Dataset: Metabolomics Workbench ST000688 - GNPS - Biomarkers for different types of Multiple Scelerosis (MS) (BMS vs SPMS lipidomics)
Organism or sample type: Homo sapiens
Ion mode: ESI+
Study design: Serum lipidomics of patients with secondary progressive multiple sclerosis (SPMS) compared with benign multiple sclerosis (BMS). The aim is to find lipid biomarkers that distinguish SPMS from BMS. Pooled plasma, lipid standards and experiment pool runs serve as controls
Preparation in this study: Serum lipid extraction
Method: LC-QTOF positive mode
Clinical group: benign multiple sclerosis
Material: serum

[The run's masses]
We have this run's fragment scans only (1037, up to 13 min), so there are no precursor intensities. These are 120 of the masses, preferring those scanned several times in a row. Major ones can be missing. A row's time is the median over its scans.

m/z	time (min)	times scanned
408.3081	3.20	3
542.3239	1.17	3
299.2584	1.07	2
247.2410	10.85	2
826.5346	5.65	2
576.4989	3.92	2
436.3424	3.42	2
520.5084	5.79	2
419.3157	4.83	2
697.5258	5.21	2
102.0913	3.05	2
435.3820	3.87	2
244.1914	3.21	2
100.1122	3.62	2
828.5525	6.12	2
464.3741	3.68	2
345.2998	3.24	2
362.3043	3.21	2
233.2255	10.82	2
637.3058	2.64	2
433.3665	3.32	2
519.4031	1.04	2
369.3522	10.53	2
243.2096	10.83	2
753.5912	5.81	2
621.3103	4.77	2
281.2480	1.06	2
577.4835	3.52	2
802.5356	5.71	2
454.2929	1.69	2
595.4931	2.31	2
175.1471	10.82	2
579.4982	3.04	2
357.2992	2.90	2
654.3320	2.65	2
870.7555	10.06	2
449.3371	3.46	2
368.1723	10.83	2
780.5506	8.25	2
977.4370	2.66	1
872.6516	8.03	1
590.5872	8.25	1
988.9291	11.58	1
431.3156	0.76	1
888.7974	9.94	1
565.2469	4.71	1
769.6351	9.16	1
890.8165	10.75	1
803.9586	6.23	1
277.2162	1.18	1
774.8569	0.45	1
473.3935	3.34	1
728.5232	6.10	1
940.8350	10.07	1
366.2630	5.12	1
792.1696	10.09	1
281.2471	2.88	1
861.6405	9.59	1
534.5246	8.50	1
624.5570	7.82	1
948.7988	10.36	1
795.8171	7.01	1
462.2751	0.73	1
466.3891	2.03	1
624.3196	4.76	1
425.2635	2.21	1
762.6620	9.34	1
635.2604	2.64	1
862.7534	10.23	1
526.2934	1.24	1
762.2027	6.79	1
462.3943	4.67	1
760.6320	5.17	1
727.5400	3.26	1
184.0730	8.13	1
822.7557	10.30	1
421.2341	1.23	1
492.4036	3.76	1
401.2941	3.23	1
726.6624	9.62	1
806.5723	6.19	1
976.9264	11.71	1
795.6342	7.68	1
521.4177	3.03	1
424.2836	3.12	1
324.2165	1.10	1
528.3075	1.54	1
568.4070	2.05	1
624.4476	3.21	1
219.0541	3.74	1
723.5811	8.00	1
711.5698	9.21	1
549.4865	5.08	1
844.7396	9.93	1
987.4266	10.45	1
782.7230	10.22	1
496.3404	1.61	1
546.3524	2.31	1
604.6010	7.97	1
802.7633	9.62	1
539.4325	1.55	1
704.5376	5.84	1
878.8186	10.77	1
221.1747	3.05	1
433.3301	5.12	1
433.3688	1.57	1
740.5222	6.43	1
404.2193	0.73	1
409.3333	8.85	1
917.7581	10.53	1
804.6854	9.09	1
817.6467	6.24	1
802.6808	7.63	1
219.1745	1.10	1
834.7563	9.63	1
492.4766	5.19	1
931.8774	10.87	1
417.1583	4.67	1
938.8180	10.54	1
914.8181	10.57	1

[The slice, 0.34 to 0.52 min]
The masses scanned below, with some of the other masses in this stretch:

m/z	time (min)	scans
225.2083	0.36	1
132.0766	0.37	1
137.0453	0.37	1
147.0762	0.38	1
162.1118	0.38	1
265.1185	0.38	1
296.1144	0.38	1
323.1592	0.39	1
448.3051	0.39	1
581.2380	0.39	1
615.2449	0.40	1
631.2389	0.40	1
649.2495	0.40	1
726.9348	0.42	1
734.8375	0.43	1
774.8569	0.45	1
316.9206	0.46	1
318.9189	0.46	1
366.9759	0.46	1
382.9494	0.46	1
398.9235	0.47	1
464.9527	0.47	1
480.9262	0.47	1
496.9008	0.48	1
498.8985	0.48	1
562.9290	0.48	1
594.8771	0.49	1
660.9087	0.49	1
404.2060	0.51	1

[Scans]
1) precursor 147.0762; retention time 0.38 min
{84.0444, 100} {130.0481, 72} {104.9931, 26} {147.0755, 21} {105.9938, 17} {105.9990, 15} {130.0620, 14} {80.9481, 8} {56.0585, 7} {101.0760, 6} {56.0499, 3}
Tentative composition C5H11N2O3+. A better scan would help confirm this.

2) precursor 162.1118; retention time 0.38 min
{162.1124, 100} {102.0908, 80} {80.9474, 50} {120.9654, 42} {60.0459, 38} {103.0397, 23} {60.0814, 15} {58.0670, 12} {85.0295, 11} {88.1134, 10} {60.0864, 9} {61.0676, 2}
Composition C7H16NO3+; not identified further.

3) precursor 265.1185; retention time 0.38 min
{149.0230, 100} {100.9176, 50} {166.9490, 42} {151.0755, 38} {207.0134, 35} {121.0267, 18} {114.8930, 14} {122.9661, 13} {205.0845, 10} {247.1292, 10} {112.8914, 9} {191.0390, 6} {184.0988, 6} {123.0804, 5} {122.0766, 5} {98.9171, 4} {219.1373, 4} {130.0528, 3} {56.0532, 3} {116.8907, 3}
Composition C13H17N2O4+; not identified further. A better scan would help confirm this.

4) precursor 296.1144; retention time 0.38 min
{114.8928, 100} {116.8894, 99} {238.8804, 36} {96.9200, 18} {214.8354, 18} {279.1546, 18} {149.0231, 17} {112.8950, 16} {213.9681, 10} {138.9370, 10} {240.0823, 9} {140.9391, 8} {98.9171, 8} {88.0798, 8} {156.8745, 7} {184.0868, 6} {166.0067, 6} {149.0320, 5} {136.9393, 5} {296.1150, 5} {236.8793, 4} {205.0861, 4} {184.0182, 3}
Tentative composition C14H18NO6+. A better scan would help confirm this. Much of the strong signal is not assigned to this ion.

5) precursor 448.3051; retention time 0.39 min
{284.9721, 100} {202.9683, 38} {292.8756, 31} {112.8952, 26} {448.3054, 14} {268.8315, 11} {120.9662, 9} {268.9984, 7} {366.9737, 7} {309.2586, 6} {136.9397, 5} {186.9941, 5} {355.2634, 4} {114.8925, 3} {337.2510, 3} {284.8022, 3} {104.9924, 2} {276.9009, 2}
Tentative composition C26H42NO5+. A better scan would help confirm this. Much of the strong signal is not assigned to this ion.

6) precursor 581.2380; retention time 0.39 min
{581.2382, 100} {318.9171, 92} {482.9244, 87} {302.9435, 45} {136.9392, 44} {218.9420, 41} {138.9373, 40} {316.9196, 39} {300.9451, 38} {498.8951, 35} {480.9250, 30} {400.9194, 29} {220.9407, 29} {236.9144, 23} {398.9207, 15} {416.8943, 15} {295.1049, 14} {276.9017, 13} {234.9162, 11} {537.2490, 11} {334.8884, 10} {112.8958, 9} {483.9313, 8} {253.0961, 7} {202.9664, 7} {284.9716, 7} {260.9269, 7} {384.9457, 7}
Tentative composition C33H33N4O6+. A better scan would help confirm this. Much of the strong signal is not assigned to this ion.

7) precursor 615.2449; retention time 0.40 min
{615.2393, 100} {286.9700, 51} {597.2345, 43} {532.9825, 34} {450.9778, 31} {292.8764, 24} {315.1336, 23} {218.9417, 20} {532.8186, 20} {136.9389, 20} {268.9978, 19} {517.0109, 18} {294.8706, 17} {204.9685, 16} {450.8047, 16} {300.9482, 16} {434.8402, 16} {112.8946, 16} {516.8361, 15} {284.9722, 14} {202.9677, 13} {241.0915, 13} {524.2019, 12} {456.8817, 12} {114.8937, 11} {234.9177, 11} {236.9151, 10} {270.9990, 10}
Tentative composition C33H35N4O8+. A better scan would help confirm this. Much of the strong signal is not assigned to this ion.

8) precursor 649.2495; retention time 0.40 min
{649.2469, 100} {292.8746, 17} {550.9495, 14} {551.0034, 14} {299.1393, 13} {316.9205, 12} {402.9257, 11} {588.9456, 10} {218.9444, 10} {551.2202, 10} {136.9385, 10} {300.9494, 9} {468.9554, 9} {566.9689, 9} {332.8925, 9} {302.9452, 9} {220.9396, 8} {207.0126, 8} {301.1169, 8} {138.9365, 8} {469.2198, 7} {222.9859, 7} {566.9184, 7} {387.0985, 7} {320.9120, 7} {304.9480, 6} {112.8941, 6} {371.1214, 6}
Tentative composition C33H37N4O10+. A better scan would help confirm this.

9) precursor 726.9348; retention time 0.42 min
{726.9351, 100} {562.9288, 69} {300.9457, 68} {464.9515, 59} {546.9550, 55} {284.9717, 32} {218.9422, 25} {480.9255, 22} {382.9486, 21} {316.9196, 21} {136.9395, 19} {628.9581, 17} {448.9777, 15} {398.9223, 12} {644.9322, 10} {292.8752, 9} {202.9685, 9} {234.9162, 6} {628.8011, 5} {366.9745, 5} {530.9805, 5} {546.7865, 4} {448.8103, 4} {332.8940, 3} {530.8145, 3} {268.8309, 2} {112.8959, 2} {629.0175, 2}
Likely salt cluster ion: C14H24O18PNa6K2+. Estimated probability 0.91.

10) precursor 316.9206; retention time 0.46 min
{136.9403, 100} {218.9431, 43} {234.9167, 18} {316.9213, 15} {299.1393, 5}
Likely salt cluster ion: C4H9O8PNaK2+. Estimated probability 0.97.

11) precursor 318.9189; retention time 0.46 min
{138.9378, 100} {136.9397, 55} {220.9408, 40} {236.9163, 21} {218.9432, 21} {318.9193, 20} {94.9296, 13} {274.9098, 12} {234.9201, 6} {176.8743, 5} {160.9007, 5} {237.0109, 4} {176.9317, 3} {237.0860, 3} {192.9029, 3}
Reads as inorganic or metal-containing ion. Estimated probability 0.80.

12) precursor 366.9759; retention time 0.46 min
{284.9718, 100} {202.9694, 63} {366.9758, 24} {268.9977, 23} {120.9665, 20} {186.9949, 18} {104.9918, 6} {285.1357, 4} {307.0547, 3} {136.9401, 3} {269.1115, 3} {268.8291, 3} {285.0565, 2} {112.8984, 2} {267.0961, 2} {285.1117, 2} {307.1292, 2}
Reads as inorganic or metal-containing ion. Estimated probability 0.80.

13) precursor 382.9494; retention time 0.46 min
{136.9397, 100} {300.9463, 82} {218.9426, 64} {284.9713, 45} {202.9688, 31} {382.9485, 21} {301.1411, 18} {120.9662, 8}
Reads as inorganic or metal-containing ion. Estimated probability 0.80.

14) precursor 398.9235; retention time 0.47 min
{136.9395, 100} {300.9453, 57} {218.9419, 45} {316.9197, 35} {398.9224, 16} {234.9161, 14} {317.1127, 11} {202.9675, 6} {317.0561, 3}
Reads as inorganic or metal-containing ion. Estimated probability 0.80.

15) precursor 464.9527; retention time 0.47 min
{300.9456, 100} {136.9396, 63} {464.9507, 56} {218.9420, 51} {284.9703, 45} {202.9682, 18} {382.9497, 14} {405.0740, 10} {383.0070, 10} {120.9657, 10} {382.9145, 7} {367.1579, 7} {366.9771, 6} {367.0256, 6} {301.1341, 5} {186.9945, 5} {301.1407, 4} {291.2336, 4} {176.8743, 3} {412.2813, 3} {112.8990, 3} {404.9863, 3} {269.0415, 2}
Reads as inorganic or metal-containing ion. Estimated probability 0.80.

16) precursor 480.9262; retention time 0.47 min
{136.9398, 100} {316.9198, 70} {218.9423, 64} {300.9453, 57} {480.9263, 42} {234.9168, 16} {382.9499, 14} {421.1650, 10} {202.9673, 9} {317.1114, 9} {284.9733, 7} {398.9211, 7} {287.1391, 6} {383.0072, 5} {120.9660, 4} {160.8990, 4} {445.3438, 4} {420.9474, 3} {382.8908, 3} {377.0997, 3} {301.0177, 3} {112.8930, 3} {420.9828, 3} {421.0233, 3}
Reads as inorganic or metal-containing ion. Estimated probability 0.80.

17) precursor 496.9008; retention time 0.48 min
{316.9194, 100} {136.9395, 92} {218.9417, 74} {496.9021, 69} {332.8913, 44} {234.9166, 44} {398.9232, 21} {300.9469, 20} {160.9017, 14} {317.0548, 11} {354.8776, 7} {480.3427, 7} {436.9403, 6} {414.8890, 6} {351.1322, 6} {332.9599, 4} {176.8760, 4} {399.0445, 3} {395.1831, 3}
Reads as inorganic or metal-containing ion. Estimated probability 0.80.

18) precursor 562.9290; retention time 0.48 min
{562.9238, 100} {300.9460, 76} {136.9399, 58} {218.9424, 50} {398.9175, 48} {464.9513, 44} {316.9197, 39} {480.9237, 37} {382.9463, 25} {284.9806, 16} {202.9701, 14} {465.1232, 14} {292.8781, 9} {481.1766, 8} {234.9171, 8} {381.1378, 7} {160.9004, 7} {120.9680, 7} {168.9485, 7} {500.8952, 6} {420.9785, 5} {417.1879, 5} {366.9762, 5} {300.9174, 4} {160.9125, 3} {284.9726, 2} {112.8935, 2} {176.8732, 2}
Reads as inorganic or metal-containing ion. Estimated probability 0.80.

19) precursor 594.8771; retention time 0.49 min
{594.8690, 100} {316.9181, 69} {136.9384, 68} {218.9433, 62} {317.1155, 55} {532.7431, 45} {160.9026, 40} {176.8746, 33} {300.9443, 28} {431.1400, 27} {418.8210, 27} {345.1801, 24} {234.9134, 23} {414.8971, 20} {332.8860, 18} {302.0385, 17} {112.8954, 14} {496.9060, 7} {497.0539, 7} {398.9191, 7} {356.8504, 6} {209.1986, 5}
Reads as inorganic or metal-containing ion. A better scan would help confirm this. Estimated probability 0.78.

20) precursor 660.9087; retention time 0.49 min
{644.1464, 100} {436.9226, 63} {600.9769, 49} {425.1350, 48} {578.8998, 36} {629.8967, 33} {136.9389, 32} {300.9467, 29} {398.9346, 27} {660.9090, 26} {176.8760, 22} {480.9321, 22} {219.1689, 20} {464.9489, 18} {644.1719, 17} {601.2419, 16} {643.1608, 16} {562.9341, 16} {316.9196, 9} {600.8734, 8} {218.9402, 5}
Reads as inorganic or metal-containing ion. A better scan would help confirm this. Estimated probability 0.77.

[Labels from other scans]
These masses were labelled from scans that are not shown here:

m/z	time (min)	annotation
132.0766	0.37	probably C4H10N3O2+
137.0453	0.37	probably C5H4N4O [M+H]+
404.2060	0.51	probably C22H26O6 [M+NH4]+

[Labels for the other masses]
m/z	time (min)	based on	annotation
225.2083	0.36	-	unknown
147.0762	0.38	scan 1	tentatively C5H11N2O3+
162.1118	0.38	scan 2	probably C7H16NO3+
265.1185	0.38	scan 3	probably C13H17N2O4+
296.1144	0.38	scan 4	tentatively C14H18NO6+ (the spectrum may be mixed)
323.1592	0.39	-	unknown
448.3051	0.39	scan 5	tentatively C26H42NO5+ (the spectrum may be mixed)
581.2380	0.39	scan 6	tentatively C33H33N4O6+ (the spectrum may be mixed)
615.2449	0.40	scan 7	tentatively C33H35N4O8+ (the spectrum may be mixed)
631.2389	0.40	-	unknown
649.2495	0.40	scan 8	tentatively C33H37N4O10+
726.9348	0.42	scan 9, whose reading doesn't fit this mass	unknown
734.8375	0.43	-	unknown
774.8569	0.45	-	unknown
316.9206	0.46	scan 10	probably a salt cluster ion
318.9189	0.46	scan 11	probably an inorganic or metal-containing ion
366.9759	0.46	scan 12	probably an inorganic or metal-containing ion
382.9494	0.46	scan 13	probably an inorganic or metal-containing ion
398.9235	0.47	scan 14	probably an inorganic or metal-containing ion
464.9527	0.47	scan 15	probably an inorganic or metal-containing ion
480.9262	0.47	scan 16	probably an inorganic or metal-containing ion
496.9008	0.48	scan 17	probably an inorganic or metal-containing ion
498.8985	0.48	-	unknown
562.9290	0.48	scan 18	probably an inorganic or metal-containing ion
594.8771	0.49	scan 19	probably an inorganic or metal-containing ion
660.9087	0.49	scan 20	probably an inorganic or metal-containing ion